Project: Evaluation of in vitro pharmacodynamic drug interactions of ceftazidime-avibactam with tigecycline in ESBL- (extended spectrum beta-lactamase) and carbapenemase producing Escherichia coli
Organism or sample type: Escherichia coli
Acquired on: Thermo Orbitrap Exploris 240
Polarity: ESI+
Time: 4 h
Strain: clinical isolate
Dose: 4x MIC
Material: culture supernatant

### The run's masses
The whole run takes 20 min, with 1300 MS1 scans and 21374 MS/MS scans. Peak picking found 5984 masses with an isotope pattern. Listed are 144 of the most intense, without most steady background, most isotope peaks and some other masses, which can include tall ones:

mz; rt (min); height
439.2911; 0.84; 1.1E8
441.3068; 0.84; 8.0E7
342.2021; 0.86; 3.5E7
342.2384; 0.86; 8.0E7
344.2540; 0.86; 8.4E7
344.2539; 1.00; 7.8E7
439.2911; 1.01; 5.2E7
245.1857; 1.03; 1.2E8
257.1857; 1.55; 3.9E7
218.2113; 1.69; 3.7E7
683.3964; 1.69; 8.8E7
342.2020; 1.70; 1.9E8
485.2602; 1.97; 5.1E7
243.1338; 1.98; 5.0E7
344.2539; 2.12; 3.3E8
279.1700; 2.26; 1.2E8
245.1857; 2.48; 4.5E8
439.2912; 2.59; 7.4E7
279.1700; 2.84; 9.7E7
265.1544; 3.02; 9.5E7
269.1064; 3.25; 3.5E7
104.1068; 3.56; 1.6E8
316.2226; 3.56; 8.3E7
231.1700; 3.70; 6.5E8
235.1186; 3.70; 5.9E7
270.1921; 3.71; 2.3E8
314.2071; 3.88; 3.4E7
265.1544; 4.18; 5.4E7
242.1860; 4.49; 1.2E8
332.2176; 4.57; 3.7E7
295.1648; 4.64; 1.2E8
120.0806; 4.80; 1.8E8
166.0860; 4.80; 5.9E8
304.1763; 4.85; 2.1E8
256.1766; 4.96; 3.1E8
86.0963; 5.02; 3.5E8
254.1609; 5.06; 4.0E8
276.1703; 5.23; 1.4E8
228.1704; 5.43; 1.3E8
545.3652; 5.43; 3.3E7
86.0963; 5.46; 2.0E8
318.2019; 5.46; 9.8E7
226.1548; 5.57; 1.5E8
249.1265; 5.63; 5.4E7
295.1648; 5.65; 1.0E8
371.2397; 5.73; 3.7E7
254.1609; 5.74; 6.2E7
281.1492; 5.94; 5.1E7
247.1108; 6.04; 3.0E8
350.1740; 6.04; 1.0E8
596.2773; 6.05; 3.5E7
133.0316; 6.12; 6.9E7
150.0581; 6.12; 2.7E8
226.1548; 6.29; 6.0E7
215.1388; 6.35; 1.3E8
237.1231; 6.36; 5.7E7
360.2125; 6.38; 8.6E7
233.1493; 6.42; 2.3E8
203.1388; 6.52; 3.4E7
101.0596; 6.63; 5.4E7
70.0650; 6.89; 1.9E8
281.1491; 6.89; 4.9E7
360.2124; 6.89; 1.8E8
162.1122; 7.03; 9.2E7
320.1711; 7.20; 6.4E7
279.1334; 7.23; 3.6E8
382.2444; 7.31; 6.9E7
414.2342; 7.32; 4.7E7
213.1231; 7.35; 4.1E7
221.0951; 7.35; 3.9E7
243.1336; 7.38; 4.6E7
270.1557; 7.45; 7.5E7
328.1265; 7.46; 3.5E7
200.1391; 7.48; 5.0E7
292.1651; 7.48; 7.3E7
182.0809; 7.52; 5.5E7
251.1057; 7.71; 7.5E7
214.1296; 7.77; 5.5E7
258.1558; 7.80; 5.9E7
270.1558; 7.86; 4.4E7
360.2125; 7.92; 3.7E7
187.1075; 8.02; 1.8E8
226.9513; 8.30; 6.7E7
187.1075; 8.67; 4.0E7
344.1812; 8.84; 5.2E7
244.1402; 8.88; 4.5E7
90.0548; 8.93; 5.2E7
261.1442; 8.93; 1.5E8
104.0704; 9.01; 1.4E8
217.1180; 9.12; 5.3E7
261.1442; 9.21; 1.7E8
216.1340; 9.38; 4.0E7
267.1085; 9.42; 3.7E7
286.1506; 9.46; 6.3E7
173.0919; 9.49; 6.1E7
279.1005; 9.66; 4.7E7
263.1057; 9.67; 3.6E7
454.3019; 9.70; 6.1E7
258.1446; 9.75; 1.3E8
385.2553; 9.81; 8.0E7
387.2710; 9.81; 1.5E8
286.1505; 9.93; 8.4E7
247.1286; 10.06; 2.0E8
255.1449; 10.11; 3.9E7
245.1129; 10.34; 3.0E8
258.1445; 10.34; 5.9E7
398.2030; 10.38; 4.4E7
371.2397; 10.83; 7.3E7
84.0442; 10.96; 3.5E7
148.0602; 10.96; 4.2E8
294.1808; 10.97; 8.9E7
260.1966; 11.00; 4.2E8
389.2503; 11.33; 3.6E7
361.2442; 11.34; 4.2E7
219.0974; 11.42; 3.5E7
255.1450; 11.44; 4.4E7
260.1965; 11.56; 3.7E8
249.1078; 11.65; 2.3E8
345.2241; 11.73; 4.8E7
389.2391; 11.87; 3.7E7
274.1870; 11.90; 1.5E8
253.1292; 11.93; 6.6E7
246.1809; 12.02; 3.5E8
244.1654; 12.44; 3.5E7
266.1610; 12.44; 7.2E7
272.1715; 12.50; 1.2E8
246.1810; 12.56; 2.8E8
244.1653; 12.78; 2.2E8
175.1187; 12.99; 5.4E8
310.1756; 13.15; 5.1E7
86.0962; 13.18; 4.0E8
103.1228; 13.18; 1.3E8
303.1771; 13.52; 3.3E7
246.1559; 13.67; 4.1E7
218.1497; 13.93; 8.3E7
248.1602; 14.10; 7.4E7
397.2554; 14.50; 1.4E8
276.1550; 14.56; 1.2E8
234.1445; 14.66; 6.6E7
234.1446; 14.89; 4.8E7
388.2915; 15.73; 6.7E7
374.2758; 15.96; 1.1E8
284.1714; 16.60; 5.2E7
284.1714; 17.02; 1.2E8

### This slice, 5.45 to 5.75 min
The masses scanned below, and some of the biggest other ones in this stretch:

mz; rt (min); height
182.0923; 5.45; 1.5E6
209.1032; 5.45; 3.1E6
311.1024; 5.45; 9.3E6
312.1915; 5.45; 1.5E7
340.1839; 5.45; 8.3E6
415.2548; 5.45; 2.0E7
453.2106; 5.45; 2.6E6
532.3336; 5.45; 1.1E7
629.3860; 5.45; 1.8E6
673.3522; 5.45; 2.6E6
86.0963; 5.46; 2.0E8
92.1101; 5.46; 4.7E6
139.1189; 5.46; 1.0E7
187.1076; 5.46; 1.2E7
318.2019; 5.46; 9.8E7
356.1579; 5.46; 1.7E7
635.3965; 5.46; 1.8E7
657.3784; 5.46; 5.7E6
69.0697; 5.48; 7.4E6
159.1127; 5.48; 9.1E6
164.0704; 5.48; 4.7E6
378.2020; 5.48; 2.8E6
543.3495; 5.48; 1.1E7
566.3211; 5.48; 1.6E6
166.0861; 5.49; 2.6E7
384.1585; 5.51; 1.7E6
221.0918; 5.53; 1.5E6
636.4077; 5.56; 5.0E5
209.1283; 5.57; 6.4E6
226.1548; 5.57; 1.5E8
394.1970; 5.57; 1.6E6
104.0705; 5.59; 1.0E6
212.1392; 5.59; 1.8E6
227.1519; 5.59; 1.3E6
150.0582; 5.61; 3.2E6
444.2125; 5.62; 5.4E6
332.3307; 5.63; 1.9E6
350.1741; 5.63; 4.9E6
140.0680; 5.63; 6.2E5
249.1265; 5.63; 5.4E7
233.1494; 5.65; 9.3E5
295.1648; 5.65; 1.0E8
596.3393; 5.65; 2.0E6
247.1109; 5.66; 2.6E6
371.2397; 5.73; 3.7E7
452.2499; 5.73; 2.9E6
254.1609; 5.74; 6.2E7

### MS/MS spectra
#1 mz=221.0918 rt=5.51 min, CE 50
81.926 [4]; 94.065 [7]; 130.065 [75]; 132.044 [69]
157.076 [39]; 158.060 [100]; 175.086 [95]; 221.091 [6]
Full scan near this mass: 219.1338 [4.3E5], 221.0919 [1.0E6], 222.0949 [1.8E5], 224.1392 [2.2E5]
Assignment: Likely formula C11H12N2O3 ([M+H]+, ion C11H13N2O3+). Estimated probability 0.96. Class: Indoles and derivatives.
Candidates for C11H12N2O3 [M+H]+, with the chance of each: Oxindolylalanine, NC(CC1C(=O)Nc2ccccc21)C(=O)O (0.38) | O=C(O)C1CC2c3ccccc3NOC2N1 (0.04) | 2-(3-amino-2-oxo-3,4-dihydro-1H-quinolin-4-yl)acetic acid, NC1C(=O)Nc2ccccc2C1CC(=O)O (0.04) | O=C(O)C1CC2(O)c3ccccc3NC2N1 (0.03) | something else (0.51)
Assigned peaks: 94.065: C6H8N+ (C5H5NO3 lost) | 130.065: C9H8N+ (C2H5NO3 lost) | 132.044: C8H6NO+ (C3H7NO2 lost) | 157.076: C10H9N2+ (CH2O2 + H2O lost) | 158.060: C10H8NO+ (CH5NO2 lost) | 175.086: C10H11N2O+ (CH2O2 lost) | 221.091: C11H13N2O3+ precursor

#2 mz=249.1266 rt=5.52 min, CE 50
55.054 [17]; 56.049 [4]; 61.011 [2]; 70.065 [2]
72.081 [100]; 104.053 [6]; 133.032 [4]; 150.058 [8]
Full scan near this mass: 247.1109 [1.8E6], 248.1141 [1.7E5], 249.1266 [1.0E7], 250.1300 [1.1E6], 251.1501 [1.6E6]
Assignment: C10H20N2O3S, [M+H]+, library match (level 2). SMILES CSCCC(NC(=O)C(N)C(C)C)C(=O)O.
Assigned peaks: 55.054: C4H7+ (C6H14N2O3S lost) | 56.049: C3H6N+ (C7H15NO3S lost) | 70.065: C4H8N+ (C6H13NO3S lost) | 72.081: C4H10N+ valine immonium | 104.053: C4H10NS+ (C6H11NO3 lost) | 133.032: C5H9O2S+ (*C(CCSC)C(=O)O) | 150.058: C5H12NO2S+ (*NC(CCSC)C(=O)O)

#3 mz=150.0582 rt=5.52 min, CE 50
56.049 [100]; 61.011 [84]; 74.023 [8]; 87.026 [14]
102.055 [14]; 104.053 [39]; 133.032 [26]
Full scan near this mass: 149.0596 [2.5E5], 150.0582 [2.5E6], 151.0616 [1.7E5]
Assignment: Methionine, C5H11NO2S, [M+H]+, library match (level 2). SMILES CSCCC(N)C(=O)O.
Assigned peaks: 56.049: C3H6N+ (C2H6O2S lost) | 61.011: C2H5S+ (C3H7NO2 lost) | 74.023: C2H4NO2+ (C3H8S lost) | 87.026: C4H7S+ (CH5NO2 lost) | 102.055: C4H8NO2+ (CH4S lost) | 104.053: C4H10NS+ (CH2O2 lost) | 133.032: C5H9O2S+ (NH3 lost)

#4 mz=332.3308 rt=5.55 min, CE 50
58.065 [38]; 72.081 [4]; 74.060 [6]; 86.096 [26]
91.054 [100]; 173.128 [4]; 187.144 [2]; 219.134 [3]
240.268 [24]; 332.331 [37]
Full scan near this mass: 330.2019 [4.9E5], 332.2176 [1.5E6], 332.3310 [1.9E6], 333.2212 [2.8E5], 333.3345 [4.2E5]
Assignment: Composition C23H42N+; not identified further. Estimated probability 1.00.
Assigned peaks: 58.065: C3H8N+ | 72.081: C4H10N+ | 86.096: C5H12N+ | 91.054: C7H7+ | 240.268: C16H34N+ (C7H8 lost) | 332.331: C23H42N+ precursor

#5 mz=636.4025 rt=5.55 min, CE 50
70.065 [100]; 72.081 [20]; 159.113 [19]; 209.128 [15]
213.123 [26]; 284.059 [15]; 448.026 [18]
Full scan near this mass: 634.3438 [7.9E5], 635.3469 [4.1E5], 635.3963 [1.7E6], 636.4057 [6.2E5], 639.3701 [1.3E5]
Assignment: Formula only (level 4): C35H50FN7O3, [M+H]+.
Assigned peaks: 70.065: C4H8N+ | 72.081: C4H10N+ | 159.113: C7H15N2O2+ | 209.128: C11H17N2O2+ | 213.123: C10H17N2O3+ | 284.059: C15H9FN2O3+•

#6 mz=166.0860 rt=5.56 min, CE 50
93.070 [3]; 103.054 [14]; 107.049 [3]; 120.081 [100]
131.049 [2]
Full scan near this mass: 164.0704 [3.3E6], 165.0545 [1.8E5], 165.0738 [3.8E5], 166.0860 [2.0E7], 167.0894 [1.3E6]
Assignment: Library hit: Phenylalanine; C9H11NO2; [M+H]+; NC(Cc1ccccc1)C(=O)O.
Assigned peaks: 93.070: C7H9+ (C2H3NO2 lost) | 103.054: C8H7+ (CH5NO2 lost) | 107.049: C7H7O+ (C2H5NO lost) | 120.081: C8H10N+ (CH2O2 lost) | 131.049: C9H7O+ (H2O + NH3 lost)

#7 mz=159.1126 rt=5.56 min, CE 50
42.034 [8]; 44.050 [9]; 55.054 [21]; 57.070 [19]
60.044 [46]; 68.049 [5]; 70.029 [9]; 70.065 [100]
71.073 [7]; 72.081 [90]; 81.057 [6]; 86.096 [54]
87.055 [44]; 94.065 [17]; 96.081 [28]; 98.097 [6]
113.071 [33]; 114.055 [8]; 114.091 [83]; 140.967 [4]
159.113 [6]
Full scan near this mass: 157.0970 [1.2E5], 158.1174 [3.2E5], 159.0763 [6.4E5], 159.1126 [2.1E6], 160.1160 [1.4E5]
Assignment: Composition C7H15N2O2+; not identified further. Estimated probability 1.00.
Assigned peaks: 42.034: C2H4N+ (C5H11NO2 lost) | 44.050: C2H6N+ (C5H9NO2 lost) | 55.054: C4H7+ (C3H8N2O2 lost) | 57.070: C4H9+ (C3H6N2O2 lost) | 60.044: C2H6NO+ (C5H9NO lost) | 68.049: C4H6N+ (C3H9NO2 lost) | 70.029: C3H4NO+ (C4H11NO lost) | 70.065: C4H8N+ (C3H7NO2 lost) | 72.081: C4H10N+ (C3H5NO2 lost) | 86.096: C5H12N+ (C2H3NO2 lost) | 87.055: C3H7N2O+ (C4H8O lost) | 94.065: C6H8N+ | 96.081: C6H10N+ (CH5NO2 lost) | 98.097: C6H12N+ (CH3NO2 lost) | 113.071: C5H9N2O+ (C2H6O lost) | 114.055: C5H8NO2+ (C2H7N lost) | 114.091: C6H12NO+ (CH3NO lost) | 159.113: C7H15N2O2+ precursor

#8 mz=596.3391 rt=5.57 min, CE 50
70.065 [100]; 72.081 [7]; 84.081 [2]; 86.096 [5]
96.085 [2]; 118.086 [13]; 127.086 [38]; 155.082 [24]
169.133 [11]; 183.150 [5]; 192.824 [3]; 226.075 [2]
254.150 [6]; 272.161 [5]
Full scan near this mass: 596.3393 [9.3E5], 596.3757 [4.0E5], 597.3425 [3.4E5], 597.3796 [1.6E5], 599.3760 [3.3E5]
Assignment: Likely formula C27H45N7O8 ([M+H]+, ion C27H46N7O8+). Estimated probability 0.93.
Candidates for C27H45N7O8 [M+H]+, with the chance of each: CC(C)CC(NC(=O)C1CCCN1C(=O)CN)C(=O)NCC(=O)N1CCCC1C(=O)NC(C(=O)NCC(=O)O)C(C)C (in silico) (0.10) | something else (0.90)
Assigned peaks: 70.065: C4H8N+ | 72.081: C4H10N+ | 86.096: C5H12N+ | 118.086: C5H12NO2+ | 127.086: C6H11N2O+ | 155.082: C7H11N2O2+ | 169.133: C9H17N2O+ | 254.150: C12H20N3O3+

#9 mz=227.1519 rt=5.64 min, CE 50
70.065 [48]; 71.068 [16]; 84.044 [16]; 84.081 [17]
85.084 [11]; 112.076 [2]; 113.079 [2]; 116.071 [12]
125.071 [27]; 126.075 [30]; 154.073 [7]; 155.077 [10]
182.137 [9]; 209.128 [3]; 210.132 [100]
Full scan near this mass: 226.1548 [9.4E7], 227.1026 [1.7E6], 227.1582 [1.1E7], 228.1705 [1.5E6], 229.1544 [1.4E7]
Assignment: Fragments with one fitting formula: 125.071 C6H9N2O+, 116.071 C5H10NO2+, 84.081 C5H10N+, 84.044 C4H6NO+, 70.065 C4H8N+. Often a marker: 84.081 (lysine or pipecolate immonium), 84.044 (glutamate or glutamine fragment), 70.065 (proline immonium); isomers are possible. Formula: undetermined. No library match. The spectrum may be mixed.

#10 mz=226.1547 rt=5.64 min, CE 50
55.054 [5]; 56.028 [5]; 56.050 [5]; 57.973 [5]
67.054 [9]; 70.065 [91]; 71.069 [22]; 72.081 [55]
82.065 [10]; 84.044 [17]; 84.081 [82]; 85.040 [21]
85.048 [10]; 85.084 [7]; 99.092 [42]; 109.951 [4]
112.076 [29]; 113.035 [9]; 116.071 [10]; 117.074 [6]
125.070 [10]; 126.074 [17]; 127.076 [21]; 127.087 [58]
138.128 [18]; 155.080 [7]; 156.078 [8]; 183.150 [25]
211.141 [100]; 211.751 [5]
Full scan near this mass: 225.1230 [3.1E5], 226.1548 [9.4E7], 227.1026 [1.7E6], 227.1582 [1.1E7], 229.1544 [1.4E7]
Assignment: Composition C11H20N3O2+; not identified further. Estimated probability 0.94.
Assigned peaks: 55.054: C4H7+ (C7H13N3O2 lost) | 56.050: C3H6N+ (C8H14N2O2 lost) | 67.054: C5H7+ (C6H13N3O2 lost) | 70.065: C4H8N+ (C7H12N2O2 lost) | 72.081: C4H10N+ (C7H10N2O2 lost) | 82.065: C5H8N+ (C6H12N2O2 lost) | 84.044: C4H6NO+ (C7H14N2O lost) | 84.081: C5H10N+ (C6H10N2O2 lost) | 85.040: C3H5N2O+ (C8H15NO lost) | 99.092: C5H11N2+ (C6H9NO2 lost) | 112.076: C6H10NO+ (C5H10N2O lost) | 113.035: C4H5N2O2+ (C7H15N lost) | 116.071: C5H10NO2+ (C6H10N2 lost) | 125.070: C6H9N2O+ (C5H11NO lost) | 127.076: C7H11O2+ (C4H9N3 lost) | 127.087: C6H11N2O+ (C5H9NO lost) | 138.128: C9H16N+ (C2H4N2O2 lost) | 183.150: C10H19N2O+ (HNCO lost)

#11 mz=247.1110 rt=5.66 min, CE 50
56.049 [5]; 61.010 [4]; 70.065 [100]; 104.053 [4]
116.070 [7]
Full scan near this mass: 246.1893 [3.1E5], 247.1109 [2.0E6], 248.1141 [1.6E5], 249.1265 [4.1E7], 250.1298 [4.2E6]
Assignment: [M+H]+ of C10H18N2O3S; probably Methionylproline, CSCCC(N)C(=O)N1CCCC1C(=O)O or a near isomer. Estimated probability 0.73.
Assigned peaks: 56.049: C3H6N+ (C7H13NO3S lost) | 61.010: C2H5S+ (C8H14N2O3 lost) | 70.065: C4H8N+ (C6H11NO3S lost) | 116.070: C5H10NO2+ (C5H9NOS lost)

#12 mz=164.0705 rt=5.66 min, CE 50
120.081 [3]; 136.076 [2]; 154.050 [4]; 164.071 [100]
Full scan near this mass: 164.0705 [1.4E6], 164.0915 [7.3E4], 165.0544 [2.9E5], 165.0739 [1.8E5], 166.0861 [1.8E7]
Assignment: Likely formula C9H9NO2 ([M+H]+, ion C9H10NO2+). Estimated probability 0.92.
Candidates, with the chance of each: 4-(aziridin-1-yl)benzoic acid, O=C(O)c1ccc(N2CC2)cc1 as [M+H]+ (0.11) | 4-methyl-5,8-dihydropyrano[3,4-b]pyridin-6-one, Cc1ccnc2c1CC(=O)OC2 as [M+H]+ (0.05) | 1-ethyl-6-methyl-4-oxopyridine-3-carboxylic acid, CCn1cc(C(=O)O)c(=O)cc1C as [M+H-H2O]+ (0.04) | 8-methyl-1,4-dihydro-3,1-benzoxazin-2-one, Cc1cccc2c1NC(=O)OC2 as [M+H]+ (0.03) | something else (0.77)
Assigned peaks: 120.081: C8H10N+ (CO2 lost) | 136.076: C8H10NO+ (CO lost) | 164.071: C9H10NO2+ precursor

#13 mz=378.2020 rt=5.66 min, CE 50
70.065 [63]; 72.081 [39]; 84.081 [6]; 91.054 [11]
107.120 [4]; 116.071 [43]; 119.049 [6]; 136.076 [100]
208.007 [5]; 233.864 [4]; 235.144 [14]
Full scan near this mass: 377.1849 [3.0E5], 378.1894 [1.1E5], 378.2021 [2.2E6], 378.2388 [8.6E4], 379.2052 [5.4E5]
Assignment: [M+H]+ of C19H27N3O5; a weak lead is Val-Tyr-Pro, CC(C)C(N)C(=O)NC(Cc1ccc(O)cc1)C(=O)N1CCCC1C(=O)O or something close to it. Estimated probability 0.51. Class: Carboxylic acids and derivatives.
Assigned peaks: 70.065: C4H8N+ | 72.081: C4H10N+ | 84.081: C5H10N+ | 91.054: C7H7+ | 116.071: C5H10NO2+ | 119.049: C8H7O+ | 136.076: C8H10NO+ | 235.144: C13H19N2O2+ (C6H9NO3 lost)

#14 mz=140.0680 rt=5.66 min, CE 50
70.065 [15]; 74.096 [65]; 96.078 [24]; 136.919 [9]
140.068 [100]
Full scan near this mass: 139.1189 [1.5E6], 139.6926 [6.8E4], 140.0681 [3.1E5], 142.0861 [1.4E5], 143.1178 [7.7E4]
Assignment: Tentative composition C5H11NNaO2+.

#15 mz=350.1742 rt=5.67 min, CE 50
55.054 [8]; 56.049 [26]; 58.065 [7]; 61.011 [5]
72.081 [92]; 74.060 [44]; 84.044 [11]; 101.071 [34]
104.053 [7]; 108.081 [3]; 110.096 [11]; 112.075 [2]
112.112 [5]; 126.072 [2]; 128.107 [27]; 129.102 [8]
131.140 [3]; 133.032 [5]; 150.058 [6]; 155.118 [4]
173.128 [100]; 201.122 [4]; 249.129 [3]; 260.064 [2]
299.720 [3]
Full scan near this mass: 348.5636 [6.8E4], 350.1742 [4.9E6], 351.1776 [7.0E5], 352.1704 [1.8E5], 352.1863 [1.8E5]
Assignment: [M+H]+ of C14H27N3O5S; a weak lead is Thr-Val-Met, CSCCC(NC(=O)C(NC(=O)C(N)C(C)O)C(C)C)C(=O)O or something close to it. Estimated probability 0.68.
Assigned peaks: 55.054: C4H7+ | 56.049: C3H6N+ | 58.065: C3H8N+ | 61.011: C2H5S+ | 72.081: C4H10N+ | 74.060: C3H8NO+ | 84.044: C4H6NO+ | 101.071: C4H9N2O+ | 104.053: C4H10NS+ | 110.096: C7H12N+ | 112.112: C7H14N+ | 128.107: C7H14NO+ | 129.102: C6H13N2O+ | 133.032: C5H9O2S+ | 150.058: C5H12NO2S+ | 155.118: C8H15N2O+ (C6H13NO4S lost) | 173.128: C8H17N2O2+ (C6H11NO3S lost)

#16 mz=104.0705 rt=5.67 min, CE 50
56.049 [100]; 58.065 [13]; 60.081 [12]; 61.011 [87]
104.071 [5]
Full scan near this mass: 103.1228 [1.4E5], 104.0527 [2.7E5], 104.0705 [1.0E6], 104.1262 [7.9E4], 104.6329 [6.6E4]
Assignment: Likely formula C4H9NO2 ([M+H]+, ion C4H10NO2+). Estimated probability 0.85.
Candidates for C4H9NO2 [M+H]+, with the chance of each: (3-aminooxetan-3-yl)methanol, NC1(CO)COC1 (0.11) | something else (0.89)
Assigned peaks: 56.049: C3H6N+ (CH4O2 lost) | 58.065: C3H8N+ (CH2O2 lost) | 60.081: C3H10N+ (CO2 lost) | 104.071: C4H10NO2+ precursor

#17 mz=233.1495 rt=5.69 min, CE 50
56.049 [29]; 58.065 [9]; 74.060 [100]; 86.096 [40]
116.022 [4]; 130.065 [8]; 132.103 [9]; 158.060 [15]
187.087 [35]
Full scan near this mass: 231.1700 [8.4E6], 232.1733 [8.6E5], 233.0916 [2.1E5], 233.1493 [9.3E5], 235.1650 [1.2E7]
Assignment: Likely formula C10H20N2O4 ([M+H]+, ion C10H21N2O4+). Estimated probability 0.95.
Assigned peaks: 56.049: C3H6N+ (C7H15NO4 lost) | 58.065: C3H8N+ (C7H13NO4 lost) | 74.060: C3H8NO+ (C7H13NO3 lost) | 86.096: C5H12N+ (C5H9NO4 lost) | 130.065: C9H8N+ | 132.103: C6H14NO2+ (C4H7NO2 lost)

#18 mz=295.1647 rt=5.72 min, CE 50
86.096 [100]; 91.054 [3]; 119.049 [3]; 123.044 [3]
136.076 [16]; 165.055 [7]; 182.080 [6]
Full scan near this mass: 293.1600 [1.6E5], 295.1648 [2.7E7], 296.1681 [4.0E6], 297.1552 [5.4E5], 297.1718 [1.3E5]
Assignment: [M+H]+ of C15H22N2O4; a weak lead is H-Leu-Tyr-OH, CC(C)CC(N)C(=O)NC(Cc1ccc(O)cc1)C(=O)O or something close to it. Estimated probability 0.65.
Assigned peaks: 86.096: C5H12N+ | 136.076: C8H10NO+ (C7H13NO3 lost) | 165.055: C9H9O3+ (C6H14N2O lost) | 182.080: C9H12NO3+ (C6H11NO lost)

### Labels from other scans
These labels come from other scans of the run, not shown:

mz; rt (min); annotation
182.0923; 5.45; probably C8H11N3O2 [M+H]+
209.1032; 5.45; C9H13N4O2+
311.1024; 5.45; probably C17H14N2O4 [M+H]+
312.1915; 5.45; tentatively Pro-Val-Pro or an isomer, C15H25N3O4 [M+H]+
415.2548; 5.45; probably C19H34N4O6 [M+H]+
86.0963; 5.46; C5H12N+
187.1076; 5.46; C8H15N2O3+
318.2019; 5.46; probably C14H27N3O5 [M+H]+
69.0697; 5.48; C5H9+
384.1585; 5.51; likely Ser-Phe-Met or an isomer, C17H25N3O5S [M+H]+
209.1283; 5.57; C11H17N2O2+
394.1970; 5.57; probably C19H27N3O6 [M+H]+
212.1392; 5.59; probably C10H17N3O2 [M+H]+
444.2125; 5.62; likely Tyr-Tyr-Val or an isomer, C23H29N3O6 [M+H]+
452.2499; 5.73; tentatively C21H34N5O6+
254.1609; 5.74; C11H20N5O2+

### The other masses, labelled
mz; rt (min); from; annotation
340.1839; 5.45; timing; probably [M+Na]+ of the molecule that gives 318.2019 (C14H27N3O5)
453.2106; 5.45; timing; probably [M+K]+ of the molecule that gives 415.2548 (C19H34N4O6)
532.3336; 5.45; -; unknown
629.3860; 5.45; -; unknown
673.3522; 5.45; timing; probably [2M+K]+ of the molecule that gives 318.2019 (C14H27N3O5)
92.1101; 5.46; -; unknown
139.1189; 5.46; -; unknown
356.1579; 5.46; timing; probably [M+K]+ of the molecule that gives 318.2019 (C14H27N3O5)
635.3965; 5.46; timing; probably [2M+H]+ of the molecule that gives 318.2019 (C14H27N3O5)
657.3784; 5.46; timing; probably [2M+Na]+ of the molecule that gives 318.2019 (C14H27N3O5)
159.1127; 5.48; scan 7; C7H15N2O2+
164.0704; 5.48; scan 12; probably C9H9NO2 [M+H]+
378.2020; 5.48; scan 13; tentatively Val-Tyr-Pro or an isomer, C19H27N3O5 [M+H]+
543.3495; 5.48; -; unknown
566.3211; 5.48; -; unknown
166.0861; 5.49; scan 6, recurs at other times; putatively Phenylalanine, C9H11NO2 [M+H]+ (perhaps background, or a peak's tail)
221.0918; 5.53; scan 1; probably C11H12N2O3 [M+H]+
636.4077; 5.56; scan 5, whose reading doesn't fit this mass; unknown
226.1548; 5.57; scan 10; C11H20N3O2+
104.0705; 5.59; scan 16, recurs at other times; probably C4H9NO2 [M+H]+ (perhaps background, or a peak's tail)
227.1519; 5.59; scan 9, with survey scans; probably an isotope peak of 226.1548
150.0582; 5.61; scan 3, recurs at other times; putatively Methionine, C5H11NO2S [M+H]+ (perhaps background, or a peak's tail)
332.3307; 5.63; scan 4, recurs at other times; C23H42N+ (perhaps background, or a peak's tail)
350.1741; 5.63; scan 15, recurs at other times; tentatively Thr-Val-Met or an isomer, C14H27N3O5S [M+H]+ (perhaps background, or a peak's tail)
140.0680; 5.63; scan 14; tentatively C5H11NNaO2+
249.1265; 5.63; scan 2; putatively CSCCC(NC(=O)C(N)C(C)C)C(=O)O, C10H20N2O3S [M+H]+
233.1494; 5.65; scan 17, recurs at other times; probably C10H20N2O4 [M+H]+ (perhaps background, or a peak's tail)
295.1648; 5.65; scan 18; tentatively H-Leu-Tyr-OH or an isomer, C15H22N2O4 [M+H]+
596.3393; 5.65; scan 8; probably C27H45N7O8 [M+H]+
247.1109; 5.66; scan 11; likely Methionylproline or an isomer, C10H18N2O3S [M+H]+
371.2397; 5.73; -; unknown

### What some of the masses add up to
- At 5.45 min, 2 masses probably come from one molecule, C19H34N4O6: 415.2548 [M+H]+ and 453.2106 [M+K]+.
- At 5.46 min, 6 masses probably come from one molecule, C14H27N3O5: 318.2019 [M+H]+, 340.1839 [M+Na]+, 356.1579 [M+K]+, 635.3965 [2M+H]+, 657.3784 [2M+Na]+ and 673.3522 [2M+K]+.